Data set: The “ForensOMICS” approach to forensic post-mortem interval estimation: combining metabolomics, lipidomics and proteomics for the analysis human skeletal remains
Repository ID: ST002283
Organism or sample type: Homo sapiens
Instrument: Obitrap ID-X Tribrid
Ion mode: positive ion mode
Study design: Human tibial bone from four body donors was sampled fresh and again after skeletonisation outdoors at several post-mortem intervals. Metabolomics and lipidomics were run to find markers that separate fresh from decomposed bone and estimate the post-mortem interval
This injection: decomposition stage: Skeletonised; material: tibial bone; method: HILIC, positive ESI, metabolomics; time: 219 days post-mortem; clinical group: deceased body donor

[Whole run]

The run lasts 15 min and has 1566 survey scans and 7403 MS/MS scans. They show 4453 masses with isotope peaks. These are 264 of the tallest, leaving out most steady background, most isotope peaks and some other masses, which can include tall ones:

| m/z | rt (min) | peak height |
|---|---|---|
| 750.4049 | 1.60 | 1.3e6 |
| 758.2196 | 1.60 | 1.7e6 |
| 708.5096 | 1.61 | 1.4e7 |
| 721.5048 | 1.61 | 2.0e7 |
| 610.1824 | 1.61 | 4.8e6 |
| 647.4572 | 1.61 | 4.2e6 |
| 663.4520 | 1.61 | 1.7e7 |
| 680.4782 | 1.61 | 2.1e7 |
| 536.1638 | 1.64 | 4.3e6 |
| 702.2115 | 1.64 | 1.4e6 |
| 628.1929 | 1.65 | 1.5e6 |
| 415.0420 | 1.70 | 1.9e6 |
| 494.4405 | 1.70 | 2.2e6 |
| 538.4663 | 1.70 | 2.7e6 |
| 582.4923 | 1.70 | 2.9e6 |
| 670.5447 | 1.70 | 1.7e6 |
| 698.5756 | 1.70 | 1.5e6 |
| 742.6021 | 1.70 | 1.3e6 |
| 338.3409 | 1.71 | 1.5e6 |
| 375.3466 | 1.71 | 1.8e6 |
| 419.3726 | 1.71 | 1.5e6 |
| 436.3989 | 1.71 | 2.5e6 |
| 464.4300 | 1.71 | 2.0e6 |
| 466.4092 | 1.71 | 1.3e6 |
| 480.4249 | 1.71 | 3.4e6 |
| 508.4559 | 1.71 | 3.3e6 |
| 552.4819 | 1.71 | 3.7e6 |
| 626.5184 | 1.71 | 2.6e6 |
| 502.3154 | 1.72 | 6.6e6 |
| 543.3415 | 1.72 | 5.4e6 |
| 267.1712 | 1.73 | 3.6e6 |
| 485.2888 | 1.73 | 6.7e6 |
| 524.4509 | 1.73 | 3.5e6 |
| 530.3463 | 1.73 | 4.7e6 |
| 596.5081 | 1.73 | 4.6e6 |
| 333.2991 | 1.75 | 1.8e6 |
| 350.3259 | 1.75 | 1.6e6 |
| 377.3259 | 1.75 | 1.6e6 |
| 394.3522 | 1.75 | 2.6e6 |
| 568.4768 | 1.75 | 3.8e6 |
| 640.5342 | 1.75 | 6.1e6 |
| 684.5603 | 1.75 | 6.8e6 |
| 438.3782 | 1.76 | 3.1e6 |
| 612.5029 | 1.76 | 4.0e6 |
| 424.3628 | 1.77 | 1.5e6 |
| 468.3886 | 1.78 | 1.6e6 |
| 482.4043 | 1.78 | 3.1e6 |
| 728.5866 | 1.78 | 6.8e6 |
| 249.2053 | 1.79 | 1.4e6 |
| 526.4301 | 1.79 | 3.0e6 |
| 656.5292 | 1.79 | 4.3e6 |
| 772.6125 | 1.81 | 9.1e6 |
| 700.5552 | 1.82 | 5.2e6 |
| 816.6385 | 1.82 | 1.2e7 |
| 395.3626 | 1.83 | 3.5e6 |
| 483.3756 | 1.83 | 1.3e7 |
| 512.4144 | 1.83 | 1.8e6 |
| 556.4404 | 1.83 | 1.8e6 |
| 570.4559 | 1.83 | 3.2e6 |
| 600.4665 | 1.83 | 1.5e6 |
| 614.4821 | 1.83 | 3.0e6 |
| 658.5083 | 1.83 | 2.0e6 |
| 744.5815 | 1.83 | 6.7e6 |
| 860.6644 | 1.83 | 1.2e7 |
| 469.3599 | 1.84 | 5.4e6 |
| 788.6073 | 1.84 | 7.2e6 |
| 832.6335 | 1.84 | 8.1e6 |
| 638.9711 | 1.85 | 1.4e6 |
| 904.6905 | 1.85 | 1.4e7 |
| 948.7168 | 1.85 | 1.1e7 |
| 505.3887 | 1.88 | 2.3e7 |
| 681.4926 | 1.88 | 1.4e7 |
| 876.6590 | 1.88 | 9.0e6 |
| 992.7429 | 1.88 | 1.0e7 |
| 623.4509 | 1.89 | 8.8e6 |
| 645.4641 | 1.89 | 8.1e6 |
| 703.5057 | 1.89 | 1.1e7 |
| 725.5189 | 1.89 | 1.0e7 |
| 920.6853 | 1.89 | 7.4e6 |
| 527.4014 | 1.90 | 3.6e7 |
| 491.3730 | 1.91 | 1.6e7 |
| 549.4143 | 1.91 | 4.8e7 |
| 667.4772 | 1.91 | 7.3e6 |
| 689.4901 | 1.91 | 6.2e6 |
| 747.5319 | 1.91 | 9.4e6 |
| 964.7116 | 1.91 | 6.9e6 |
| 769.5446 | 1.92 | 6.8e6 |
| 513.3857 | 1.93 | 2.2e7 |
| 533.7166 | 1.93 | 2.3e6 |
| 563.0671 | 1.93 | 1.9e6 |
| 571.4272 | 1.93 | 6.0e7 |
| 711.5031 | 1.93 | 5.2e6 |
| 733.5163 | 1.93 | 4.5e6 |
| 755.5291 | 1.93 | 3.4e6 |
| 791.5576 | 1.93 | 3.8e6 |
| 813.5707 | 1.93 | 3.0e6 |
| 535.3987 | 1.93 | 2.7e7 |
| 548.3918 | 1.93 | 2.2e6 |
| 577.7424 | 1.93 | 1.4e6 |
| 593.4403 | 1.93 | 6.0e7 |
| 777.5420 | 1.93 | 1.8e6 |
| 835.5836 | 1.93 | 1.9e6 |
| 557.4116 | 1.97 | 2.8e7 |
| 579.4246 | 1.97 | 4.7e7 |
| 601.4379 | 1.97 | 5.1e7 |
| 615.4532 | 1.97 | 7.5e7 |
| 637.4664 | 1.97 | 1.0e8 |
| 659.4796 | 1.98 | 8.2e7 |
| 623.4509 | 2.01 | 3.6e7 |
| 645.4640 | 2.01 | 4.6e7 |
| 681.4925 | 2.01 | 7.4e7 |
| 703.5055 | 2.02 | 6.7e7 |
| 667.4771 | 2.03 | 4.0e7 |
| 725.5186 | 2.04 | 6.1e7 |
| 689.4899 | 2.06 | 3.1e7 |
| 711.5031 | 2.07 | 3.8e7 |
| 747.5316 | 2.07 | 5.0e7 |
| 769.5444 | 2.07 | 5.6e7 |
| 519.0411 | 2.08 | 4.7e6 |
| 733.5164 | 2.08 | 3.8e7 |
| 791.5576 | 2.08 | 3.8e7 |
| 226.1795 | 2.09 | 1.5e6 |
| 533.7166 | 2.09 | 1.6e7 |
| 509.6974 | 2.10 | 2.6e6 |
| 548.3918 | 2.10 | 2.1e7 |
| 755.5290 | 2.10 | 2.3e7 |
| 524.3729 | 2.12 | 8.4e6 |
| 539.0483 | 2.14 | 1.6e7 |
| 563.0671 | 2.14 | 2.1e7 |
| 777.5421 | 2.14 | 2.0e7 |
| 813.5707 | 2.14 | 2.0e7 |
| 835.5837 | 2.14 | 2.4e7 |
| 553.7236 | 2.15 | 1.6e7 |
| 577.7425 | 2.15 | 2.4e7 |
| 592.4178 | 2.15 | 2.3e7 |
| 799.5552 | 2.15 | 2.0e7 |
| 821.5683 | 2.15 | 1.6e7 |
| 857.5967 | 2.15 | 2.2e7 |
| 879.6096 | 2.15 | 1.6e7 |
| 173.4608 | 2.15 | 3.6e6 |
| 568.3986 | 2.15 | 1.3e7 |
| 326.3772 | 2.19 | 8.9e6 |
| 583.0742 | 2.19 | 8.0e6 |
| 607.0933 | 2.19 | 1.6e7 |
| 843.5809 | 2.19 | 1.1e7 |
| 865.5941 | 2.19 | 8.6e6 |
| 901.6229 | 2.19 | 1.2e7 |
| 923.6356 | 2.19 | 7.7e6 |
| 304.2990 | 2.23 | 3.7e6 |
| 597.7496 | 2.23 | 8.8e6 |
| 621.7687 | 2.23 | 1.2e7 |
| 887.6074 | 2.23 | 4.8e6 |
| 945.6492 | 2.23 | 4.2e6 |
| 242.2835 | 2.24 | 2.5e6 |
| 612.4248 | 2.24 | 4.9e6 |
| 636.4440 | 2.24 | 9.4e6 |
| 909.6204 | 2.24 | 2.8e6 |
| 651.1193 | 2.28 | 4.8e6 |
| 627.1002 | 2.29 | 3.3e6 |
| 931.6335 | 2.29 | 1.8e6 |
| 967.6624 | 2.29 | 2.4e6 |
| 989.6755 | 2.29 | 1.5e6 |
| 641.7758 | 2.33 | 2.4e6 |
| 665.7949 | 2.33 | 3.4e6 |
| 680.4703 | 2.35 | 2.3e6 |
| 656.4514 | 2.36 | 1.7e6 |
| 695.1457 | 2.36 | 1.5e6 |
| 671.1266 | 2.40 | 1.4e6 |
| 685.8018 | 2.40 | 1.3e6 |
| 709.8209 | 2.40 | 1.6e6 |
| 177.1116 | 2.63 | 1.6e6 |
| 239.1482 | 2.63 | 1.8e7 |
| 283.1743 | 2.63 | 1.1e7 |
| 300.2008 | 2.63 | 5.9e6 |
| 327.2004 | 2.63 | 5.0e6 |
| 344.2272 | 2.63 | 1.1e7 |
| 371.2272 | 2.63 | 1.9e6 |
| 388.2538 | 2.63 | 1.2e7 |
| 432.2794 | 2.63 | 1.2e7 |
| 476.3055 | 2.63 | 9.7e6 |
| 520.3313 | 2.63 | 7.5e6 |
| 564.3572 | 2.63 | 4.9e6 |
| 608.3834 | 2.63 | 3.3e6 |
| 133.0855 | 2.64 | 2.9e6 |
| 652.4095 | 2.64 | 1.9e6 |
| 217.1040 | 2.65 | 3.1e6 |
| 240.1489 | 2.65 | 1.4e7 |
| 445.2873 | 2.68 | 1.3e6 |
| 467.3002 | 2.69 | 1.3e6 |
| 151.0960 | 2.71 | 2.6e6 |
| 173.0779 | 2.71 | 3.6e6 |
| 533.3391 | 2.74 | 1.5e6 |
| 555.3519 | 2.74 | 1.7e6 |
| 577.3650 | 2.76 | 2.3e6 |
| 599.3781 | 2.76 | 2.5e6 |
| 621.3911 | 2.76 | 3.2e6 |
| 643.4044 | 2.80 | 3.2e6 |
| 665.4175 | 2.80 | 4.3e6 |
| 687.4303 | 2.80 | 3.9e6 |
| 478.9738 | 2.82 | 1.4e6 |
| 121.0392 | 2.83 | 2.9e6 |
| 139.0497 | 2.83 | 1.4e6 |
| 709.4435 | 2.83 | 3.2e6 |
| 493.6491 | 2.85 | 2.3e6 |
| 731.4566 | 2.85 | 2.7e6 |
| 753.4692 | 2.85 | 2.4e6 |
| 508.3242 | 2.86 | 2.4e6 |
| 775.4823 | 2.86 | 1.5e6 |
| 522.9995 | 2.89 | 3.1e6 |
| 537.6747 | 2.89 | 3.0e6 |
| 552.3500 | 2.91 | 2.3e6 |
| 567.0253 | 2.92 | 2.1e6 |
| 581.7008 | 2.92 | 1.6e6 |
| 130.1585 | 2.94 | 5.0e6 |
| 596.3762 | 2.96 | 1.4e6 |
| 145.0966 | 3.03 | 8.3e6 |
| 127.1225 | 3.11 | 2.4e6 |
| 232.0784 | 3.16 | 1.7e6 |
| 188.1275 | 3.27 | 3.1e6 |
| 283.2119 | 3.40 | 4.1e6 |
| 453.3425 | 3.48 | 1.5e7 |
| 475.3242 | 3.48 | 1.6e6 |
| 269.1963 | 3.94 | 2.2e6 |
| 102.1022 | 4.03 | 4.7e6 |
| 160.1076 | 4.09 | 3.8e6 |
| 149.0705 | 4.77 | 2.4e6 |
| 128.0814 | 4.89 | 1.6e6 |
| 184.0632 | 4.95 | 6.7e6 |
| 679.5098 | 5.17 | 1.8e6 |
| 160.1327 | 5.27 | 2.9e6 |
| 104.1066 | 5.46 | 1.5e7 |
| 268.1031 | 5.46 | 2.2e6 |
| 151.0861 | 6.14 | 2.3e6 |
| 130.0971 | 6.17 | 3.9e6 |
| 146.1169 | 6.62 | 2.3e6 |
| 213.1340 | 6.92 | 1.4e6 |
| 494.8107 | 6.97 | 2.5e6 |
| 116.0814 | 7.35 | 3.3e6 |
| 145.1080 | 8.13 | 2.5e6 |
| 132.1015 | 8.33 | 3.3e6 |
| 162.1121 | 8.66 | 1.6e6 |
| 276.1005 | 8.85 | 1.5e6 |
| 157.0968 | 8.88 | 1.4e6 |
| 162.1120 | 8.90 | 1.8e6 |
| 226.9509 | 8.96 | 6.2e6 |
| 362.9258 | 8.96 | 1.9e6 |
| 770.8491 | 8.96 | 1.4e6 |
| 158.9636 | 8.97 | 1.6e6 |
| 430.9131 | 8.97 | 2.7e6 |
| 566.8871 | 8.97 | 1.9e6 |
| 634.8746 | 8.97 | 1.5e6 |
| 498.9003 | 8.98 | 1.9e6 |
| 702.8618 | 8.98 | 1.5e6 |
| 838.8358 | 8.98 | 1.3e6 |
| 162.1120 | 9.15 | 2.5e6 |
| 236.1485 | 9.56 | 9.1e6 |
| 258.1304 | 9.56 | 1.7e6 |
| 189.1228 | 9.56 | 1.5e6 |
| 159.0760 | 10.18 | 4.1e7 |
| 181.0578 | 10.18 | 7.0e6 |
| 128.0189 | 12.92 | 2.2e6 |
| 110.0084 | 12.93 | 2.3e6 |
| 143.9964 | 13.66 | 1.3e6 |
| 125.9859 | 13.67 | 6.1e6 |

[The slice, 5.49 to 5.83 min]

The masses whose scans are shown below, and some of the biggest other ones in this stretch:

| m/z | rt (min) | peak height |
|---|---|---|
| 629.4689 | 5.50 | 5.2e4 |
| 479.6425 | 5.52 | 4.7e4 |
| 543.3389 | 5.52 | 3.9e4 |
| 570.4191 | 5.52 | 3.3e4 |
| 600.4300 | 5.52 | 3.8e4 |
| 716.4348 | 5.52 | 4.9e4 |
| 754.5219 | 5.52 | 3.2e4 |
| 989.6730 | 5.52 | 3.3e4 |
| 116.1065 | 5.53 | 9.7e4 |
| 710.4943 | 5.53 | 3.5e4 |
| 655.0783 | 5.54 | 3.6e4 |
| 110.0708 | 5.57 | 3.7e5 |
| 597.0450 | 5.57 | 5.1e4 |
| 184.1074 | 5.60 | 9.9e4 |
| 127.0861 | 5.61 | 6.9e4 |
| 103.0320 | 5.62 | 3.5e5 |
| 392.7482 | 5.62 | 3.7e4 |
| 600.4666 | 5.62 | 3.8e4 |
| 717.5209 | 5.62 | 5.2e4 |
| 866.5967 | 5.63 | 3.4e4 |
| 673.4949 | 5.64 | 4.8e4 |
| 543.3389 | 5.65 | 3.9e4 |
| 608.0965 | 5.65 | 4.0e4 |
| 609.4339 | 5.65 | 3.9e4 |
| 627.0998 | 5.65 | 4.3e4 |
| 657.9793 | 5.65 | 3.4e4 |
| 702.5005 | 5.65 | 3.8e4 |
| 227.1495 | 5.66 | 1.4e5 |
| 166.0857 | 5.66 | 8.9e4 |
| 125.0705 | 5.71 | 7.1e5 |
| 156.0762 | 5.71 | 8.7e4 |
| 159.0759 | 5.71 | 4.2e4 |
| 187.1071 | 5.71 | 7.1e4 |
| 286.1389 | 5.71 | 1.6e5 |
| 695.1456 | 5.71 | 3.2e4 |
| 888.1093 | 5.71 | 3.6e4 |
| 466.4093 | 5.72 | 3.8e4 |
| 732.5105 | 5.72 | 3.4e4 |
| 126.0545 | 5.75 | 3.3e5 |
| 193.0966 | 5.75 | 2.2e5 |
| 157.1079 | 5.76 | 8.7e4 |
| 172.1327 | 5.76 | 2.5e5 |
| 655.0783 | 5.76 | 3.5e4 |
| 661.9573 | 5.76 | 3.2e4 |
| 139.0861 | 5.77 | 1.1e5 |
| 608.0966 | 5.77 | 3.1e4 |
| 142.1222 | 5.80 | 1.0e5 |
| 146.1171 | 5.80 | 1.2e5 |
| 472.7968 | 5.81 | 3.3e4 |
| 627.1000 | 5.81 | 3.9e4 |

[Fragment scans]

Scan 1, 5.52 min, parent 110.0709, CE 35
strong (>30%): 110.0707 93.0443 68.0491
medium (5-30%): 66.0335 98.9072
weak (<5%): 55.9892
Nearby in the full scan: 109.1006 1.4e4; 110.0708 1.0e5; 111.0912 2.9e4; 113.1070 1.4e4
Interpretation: Ion C5H8N3+, likely [M+H]+ of C5H7N3; structure open.
Structure candidates for C5H7N3 [M+H]+, most likely first: Brunfelsamidine (Pyrrole-3-carboxamidine), NC(N)=C1C=CN=C1 0.15; 5-imino-4-methylpyrrol-2-amine, CC1=CC(N)=NC1=N 0.04; pyrrole-1-carboximidamide, N=C(N)n1cccc1 0.03; other 0.78
Peak assignments: 110.0707 = precursor; 93.0443 = C5H5N2+ (NH3 lost); 68.0491 = C4H6N+ (CH2N2 lost); 66.0335 = C4H4N+ (CH4N2 lost)

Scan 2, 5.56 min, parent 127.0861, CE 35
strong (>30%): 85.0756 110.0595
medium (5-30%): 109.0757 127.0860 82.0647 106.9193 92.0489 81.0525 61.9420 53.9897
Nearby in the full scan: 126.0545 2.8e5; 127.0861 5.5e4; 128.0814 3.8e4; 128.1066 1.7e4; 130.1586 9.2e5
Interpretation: Ion formula C6H11N2O+; adduct and structure open.
Peak assignments: 127.0860 = precursor; 110.0595 = C6H8NO+ (NH3 lost); 109.0757 = C6H9N2+ (H2O lost); 92.0489 = C6H6N+ (H2O + NH3 lost); 85.0756 = C4H9N2+ (C2H2O lost); 82.0647 = C5H8N+ (CH3NO lost)

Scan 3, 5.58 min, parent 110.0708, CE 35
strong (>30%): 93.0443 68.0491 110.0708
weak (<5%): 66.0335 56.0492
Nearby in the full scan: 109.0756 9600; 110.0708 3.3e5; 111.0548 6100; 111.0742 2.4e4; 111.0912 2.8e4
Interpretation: Ion C5H8N3+, likely [M+H]+ of C5H7N3; structure open.
Structure candidates for C5H7N3 [M+H]+, most likely first: Brunfelsamidine (Pyrrole-3-carboxamidine), NC(N)=C1C=CN=C1 0.15; 5-imino-4-methylpyrrol-2-amine, CC1=CC(N)=NC1=N 0.04; pyrrole-1-carboximidamide, N=C(N)n1cccc1 0.03; other 0.78
Peak assignments: 110.0708 = precursor; 93.0443 = C5H5N2+ (NH3 lost); 68.0491 = C4H6N+ (CH2N2 lost)

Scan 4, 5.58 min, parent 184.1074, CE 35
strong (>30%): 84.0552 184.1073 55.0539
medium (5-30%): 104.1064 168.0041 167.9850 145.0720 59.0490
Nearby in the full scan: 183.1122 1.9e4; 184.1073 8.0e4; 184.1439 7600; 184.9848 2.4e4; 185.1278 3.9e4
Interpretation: Ion formula C8H14N3O2+; adduct and structure open.
Peak assignments: 184.1073 = precursor; 84.0552 = C3H6N3+ (C5H8O2 lost); 59.0490 = C3H7O+ (C5H7N3O lost); 55.0539 = C4H7+ (C4H7N3O2 lost)

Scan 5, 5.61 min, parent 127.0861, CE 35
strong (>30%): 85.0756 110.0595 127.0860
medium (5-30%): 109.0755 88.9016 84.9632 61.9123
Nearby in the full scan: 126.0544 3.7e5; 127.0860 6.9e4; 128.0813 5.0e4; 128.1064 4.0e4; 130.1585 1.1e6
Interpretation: Ion C6H11N2O+, likely [M+H]+ of C6H10N2O; structure open.
Peak assignments: 127.0860 = precursor; 110.0595 = C6H8NO+ (NH3 lost); 109.0755 = C6H9N2+ (H2O lost); 85.0756 = C4H9N2+ (C2H2O lost)

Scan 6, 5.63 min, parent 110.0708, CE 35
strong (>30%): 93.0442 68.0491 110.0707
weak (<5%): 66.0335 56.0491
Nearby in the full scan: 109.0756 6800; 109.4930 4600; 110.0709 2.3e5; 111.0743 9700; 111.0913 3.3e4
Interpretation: Ion C5H8N3+, likely [M+H]+ of C5H7N3; structure open.
Structure candidates for C5H7N3 [M+H]+, most likely first: Brunfelsamidine (Pyrrole-3-carboxamidine), NC(N)=C1C=CN=C1 0.15; 5-imino-4-methylpyrrol-2-amine, CC1=CC(N)=NC1=N 0.04; pyrrole-1-carboximidamide, N=C(N)n1cccc1 0.03; other 0.78
Peak assignments: 110.0707 = precursor; 93.0442 = C5H5N2+ (NH3 lost); 68.0491 = C4H6N+ (CH2N2 lost); 66.0335 = C4H4N+ (CH4N2 lost)

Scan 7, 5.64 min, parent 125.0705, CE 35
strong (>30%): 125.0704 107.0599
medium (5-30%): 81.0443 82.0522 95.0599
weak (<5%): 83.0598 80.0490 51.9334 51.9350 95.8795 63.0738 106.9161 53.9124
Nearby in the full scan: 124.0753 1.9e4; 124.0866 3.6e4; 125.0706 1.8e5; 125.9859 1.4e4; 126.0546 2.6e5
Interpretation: Ion C6H9N2O+, likely [M+H]+ of C6H8N2O; structure open.
Structure candidates for C6H8N2O [M+H]+, most likely first: 6,7-dihydro-5H-pyrrolo[1,2-a]imidazol-6-ol, OC1Cc2nccn2C1 0.27; 3-(1H-imidazol-5-yl)prop-1-en-1-ol, OC=CCc1cnc[nH]1 0.08; other 0.65
Peak assignments: 125.0704 = precursor; 107.0599 = C6H7N2+ (H2O lost); 95.0599 = C5H7N2+ (CH2O lost); 83.0598 = C4H7N2+ (C2H2O lost); 81.0443 = C4H5N2+ (C2H4O lost)

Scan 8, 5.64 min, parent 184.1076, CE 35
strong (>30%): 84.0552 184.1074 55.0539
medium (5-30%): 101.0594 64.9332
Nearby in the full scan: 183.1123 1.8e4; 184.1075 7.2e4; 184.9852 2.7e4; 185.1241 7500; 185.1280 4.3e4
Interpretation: Ion C8H14N3O2+, likely [M+H]+ of C8H13N3O2; structure open.
Peak assignments: 184.1074 = precursor; 101.0594 = C5H9O2+ (C3H5N3 lost); 84.0552 = C3H6N3+ (C5H8O2 lost); 55.0539 = C4H7+ (C4H7N3O2 lost)

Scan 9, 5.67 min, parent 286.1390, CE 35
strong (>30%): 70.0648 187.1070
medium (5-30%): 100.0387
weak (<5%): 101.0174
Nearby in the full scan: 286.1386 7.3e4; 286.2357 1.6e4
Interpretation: Ion formula C12H20N3O5+; adduct and structure open.
Peak assignments: 187.1070 = C8H15N2O3+ (C4H5NO2 lost); 100.0387 = C4H6NO2+ (C8H14N2O3 lost); 70.0648 = C4H8N+

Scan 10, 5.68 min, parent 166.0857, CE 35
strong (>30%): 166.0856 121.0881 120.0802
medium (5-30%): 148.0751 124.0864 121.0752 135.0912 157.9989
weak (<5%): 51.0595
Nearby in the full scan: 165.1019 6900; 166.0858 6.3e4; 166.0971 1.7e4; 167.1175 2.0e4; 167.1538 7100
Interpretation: Ion formula C9H12NO2+; adduct and structure open.
Peak assignments: 166.0856 = precursor; 148.0751 = C9H10NO+ (H2O lost); 121.0881 = C8H11N+•; 120.0802 = C8H10N+ (CH2O2 lost)

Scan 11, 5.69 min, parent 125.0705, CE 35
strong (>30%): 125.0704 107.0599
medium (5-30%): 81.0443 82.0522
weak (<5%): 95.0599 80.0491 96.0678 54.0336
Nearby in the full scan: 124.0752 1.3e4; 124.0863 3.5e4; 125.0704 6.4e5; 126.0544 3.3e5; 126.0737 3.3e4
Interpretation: Ion C6H9N2O+, likely [M+H]+ of C6H8N2O; structure open.
Structure candidates for C6H8N2O [M+H]+, most likely first: 6,7-dihydro-5H-pyrrolo[1,2-a]imidazol-6-ol, OC1Cc2nccn2C1 0.27; 3-(1H-imidazol-5-yl)prop-1-en-1-ol, OC=CCc1cnc[nH]1 0.08; other 0.65
Peak assignments: 125.0704 = precursor; 107.0599 = C6H7N2+ (H2O lost); 95.0599 = C5H7N2+ (CH2O lost); 81.0443 = C4H5N2+ (C2H4O lost)

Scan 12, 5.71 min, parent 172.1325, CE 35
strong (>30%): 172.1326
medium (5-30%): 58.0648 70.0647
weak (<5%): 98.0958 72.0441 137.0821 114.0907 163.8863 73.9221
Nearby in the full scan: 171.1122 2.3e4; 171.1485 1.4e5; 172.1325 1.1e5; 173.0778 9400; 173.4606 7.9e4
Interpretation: Ion formula C9H18NO2+; adduct and structure open.
Structure candidates for C9H18NO2 [M]+, most likely first: (1,1-dimethylpiperidin-1-ium-4-yl) acetate, CC(=O)OC1CC[N+](C)(C)CC1 0.13; other 0.87
Peak assignments: 172.1326 = precursor; 114.0907 = C6H12NO+ (C3H6O lost); 98.0958 = C6H12N+ (C3H6O2 lost); 72.0441 = C3H6NO+ (C6H12O lost); 70.0647 = C4H8N+ (C5H10O2 lost); 58.0648 = C3H8N+ (C6H10O2 lost)

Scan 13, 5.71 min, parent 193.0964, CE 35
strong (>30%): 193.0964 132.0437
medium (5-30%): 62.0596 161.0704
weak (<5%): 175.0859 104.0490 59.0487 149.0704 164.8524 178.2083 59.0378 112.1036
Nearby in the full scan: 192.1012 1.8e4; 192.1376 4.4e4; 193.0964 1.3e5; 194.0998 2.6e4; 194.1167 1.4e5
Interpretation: Ion formula C10H13N2O2+; adduct and structure open.
Peak assignments: 193.0964 = precursor; 175.0859 = C10H11N2O+ (H2O lost); 161.0704 = C9H9N2O+ (CH4O lost); 149.0704 = C8H9N2O+ (C2H4O lost); 132.0437 = C8H6NO+ (C2H7NO lost); 104.0490 = C7H6N+ (C3H7NO2 lost); 62.0596 = C2H8NO+ (C8H5NO lost); 59.0487 = C3H7O+ (C7H6N2O lost)

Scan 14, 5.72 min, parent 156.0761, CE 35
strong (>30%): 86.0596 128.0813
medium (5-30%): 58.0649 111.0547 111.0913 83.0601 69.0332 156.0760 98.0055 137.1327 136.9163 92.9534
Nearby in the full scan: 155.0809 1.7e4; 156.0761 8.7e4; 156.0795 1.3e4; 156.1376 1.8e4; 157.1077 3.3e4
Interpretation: Ion formula C6H10N3O2+; adduct and structure open.
Peak assignments: 156.0760 = precursor; 128.0813 = C5H10N3O+ (CO lost); 111.0547 = C5H7N2O+ (CH3NO lost); 86.0596 = C4H8NO+ (C2H2N2O lost); 83.0601 = C4H7N2+ (C2H3NO2 lost); 69.0332 = C4H5O+ (C2H5N3O lost); 58.0649 = C3H8N+ (C3H2N2O2 lost)

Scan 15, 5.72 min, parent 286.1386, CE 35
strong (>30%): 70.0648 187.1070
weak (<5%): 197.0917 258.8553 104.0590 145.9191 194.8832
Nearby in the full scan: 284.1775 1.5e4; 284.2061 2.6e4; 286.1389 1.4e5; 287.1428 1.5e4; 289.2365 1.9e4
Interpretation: Ion formula C12H20N3O5+; adduct and structure open.
Peak assignments: 187.1070 = C8H15N2O3+ (C4H5NO2 lost); 70.0648 = C4H8N+

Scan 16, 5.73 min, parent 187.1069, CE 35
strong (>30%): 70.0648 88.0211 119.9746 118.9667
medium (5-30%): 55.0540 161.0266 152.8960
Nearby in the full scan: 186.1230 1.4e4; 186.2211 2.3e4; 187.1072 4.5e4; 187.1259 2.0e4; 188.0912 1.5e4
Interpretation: Ion formula C8H15N2O3+; adduct and structure open. May be an in-source fragment. Some main peaks are unassigned, so the spectrum may be mixed.

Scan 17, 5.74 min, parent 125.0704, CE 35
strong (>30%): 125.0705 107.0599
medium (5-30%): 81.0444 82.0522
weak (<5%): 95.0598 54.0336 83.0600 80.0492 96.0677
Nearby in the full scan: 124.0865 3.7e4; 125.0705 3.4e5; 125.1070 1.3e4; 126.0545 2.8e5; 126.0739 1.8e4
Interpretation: Ion C6H9N2O+, likely [M+H]+ of C6H8N2O; structure open.
Structure candidates for C6H8N2O [M+H]+, most likely first: 6,7-dihydro-5H-pyrrolo[1,2-a]imidazol-6-ol, OC1Cc2nccn2C1 0.27; 3-(1H-imidazol-5-yl)prop-1-en-1-ol, OC=CCc1cnc[nH]1 0.08; other 0.65
Peak assignments: 125.0705 = precursor; 107.0599 = C6H7N2+ (H2O lost); 95.0598 = C5H7N2+ (CH2O lost); 81.0444 = C4H5N2+ (C2H4O lost)

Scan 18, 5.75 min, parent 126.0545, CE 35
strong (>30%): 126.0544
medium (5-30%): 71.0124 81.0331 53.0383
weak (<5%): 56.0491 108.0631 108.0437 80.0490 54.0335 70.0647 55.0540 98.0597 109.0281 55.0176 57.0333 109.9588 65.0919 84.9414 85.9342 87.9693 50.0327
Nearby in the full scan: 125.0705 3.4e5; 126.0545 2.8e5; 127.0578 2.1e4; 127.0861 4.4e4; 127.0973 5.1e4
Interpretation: Ion C6H8NO2+, likely [M+H]+ of C6H7NO2; structure open.
Structure candidates for C6H7NO2 [M+H]+, most likely first: 2-methyl-4H-1,4-oxazepin-5-one, CC1=CNC(=O)C=CO1 0.06; Cc1occc(=O)c1N (in silico) 0.04; Cc1c(N)occc1=O (in silico) 0.03; other 0.87
Peak assignments: 126.0544 = precursor; 109.0281 = C6H5O2+ (NH3 lost); 108.0437 = C6H6NO+ (H2O lost); 98.0597 = C5H8NO+ (CO lost); 81.0331 = C5H5O+ (CH3NO lost); 80.0490 = C5H6N+ (CH2O2 lost); 71.0124 = C3H3O2+ (C3H5N lost); 70.0647 = C4H8N+ (C2O2 lost); 57.0333 = C3H5O+ (C3H3NO lost); 56.0491 = C3H6N+ (C3H2O2 lost); 55.0540 = C4H7+ (C2HNO2 lost); 55.0176 = C3H3O+ (C3H5NO lost); 54.0335 = C3H4N+ (C3H4O2 lost); 53.0383 = C4H5+ (C2H3NO2 lost)

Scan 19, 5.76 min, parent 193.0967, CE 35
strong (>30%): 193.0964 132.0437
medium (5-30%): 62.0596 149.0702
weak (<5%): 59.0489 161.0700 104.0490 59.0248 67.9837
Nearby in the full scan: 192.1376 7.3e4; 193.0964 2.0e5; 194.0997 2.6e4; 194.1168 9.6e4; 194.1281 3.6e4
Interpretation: Ion formula C10H13N2O2+; adduct and structure open.
Peak assignments: 193.0964 = precursor; 161.0700 = C9H9N2O+ (CH4O lost); 149.0702 = C8H9N2O+ (C2H4O lost); 132.0437 = C8H6NO+ (C2H7NO lost); 104.0490 = C7H6N+ (C3H7NO2 lost); 62.0596 = C2H8NO+ (C8H5NO lost); 59.0489 = C3H7O+ (C7H6N2O lost)

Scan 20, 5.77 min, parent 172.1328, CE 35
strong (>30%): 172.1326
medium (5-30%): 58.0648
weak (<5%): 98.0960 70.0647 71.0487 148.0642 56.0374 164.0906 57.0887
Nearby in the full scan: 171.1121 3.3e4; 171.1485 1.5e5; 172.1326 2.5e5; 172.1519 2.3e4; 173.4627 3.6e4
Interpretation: Ion formula C9H18NO2+; adduct and structure open.
Structure candidates for C9H18NO2 [M]+, most likely first: (1,1-dimethylpiperidin-1-ium-4-yl) acetate, CC(=O)OC1CC[N+](C)(C)CC1 0.13; other 0.87
Peak assignments: 172.1326 = precursor; 98.0960 = C6H12N+ (C3H6O2 lost); 71.0487 = C4H7O+ (C5H11NO lost); 70.0647 = C4H8N+ (C5H10O2 lost); 58.0648 = C3H8N+ (C6H10O2 lost)

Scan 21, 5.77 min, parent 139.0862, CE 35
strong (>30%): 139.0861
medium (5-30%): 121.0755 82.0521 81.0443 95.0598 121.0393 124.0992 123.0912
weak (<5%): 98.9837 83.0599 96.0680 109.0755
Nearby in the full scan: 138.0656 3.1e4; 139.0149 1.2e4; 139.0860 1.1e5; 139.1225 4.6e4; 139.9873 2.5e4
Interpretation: Ion C7H11N2O+, likely [M+H]+ of C7H10N2O; structure open.
Peak assignments: 139.0861 = precursor; 121.0755 = C7H9N2+ (H2O lost); 109.0755 = C6H9N2+ (CH2O lost); 95.0598 = C5H7N2+ (C2H4O lost); 83.0599 = C4H7N2+ (C3H4O lost); 81.0443 = C4H5N2+ (C3H6O lost)

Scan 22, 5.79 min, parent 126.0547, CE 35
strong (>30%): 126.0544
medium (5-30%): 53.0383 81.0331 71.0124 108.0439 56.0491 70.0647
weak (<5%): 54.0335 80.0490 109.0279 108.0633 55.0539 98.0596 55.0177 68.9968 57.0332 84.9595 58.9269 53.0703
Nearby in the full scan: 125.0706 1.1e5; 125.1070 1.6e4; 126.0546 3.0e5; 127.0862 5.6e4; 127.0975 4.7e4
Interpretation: Ion C6H8NO2+, likely [M+H]+ of C6H7NO2; structure open.
Structure candidates for C6H7NO2 [M+H]+, most likely first: 2-methyl-4H-1,4-oxazepin-5-one, CC1=CNC(=O)C=CO1 0.06; Cc1occc(=O)c1N (in silico) 0.04; Cc1c(N)occc1=O (in silico) 0.03; other 0.87
Peak assignments: 126.0544 = precursor; 109.0279 = C6H5O2+ (NH3 lost); 108.0439 = C6H6NO+ (H2O lost); 98.0596 = C5H8NO+ (CO lost); 81.0331 = C5H5O+ (CH3NO lost); 80.0490 = C5H6N+ (CH2O2 lost); 71.0124 = C3H3O2+ (C3H5N lost); 70.0647 = C4H8N+ (C2O2 lost); 68.9968 = C3HO2+ (C3H7N lost); 57.0332 = C3H5O+ (C3H3NO lost); 56.0491 = C3H6N+ (C3H2O2 lost); 55.0539 = C4H7+ (C2HNO2 lost); 55.0177 = C3H3O+ (C3H5NO lost); 54.0335 = C3H4N+ (C3H4O2 lost); 53.0383 = C4H5+ (C2H3NO2 lost)

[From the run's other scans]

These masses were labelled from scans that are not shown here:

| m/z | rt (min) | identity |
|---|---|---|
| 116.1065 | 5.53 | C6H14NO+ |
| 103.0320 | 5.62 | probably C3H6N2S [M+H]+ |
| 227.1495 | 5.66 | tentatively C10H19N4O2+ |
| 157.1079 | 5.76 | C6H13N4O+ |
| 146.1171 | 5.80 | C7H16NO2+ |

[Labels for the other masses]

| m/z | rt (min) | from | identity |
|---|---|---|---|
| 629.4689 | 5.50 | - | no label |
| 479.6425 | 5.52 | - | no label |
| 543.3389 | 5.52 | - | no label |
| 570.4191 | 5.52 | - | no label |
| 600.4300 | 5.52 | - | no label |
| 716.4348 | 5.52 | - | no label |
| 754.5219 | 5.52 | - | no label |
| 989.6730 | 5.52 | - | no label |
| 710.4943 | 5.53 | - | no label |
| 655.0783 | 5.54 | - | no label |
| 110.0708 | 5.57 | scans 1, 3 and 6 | probably C5H7N3 [M+H]+ |
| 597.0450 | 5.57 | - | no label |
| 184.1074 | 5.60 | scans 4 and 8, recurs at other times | probably C8H13N3O2 [M+H]+ (perhaps background, or a peak's tail) |
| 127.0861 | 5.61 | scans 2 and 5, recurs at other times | probably C6H10N2O [M+H]+ (perhaps background, or a peak's tail) |
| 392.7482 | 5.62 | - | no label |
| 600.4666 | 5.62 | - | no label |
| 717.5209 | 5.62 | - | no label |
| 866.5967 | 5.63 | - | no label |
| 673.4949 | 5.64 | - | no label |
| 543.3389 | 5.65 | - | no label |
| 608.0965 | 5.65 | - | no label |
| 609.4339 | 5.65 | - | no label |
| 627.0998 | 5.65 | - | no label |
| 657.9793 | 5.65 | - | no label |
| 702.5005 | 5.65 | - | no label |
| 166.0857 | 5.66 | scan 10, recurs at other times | C9H12NO2+ (perhaps background, or a peak's tail) |
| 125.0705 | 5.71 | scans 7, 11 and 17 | probably C6H8N2O [M+H]+ |
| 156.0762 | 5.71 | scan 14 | C6H10N3O2+ |
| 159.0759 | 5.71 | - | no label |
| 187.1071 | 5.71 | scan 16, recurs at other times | probably C8H15N2O3+ (the spectrum may be mixed) (perhaps background, or a peak's tail) |
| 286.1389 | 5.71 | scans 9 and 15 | C12H20N3O5+ |
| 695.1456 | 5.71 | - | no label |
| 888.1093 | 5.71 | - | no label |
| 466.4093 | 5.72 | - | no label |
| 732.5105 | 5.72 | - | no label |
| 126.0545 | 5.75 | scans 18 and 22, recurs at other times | probably C6H7NO2 [M+H]+ (perhaps background, or a peak's tail) |
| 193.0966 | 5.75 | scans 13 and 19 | C10H13N2O2+ |
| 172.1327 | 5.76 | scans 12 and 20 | C9H18NO2+ |
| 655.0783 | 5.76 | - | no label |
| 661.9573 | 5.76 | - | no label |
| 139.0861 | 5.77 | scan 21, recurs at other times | probably C7H10N2O [M+H]+ (perhaps background, or a peak's tail) |
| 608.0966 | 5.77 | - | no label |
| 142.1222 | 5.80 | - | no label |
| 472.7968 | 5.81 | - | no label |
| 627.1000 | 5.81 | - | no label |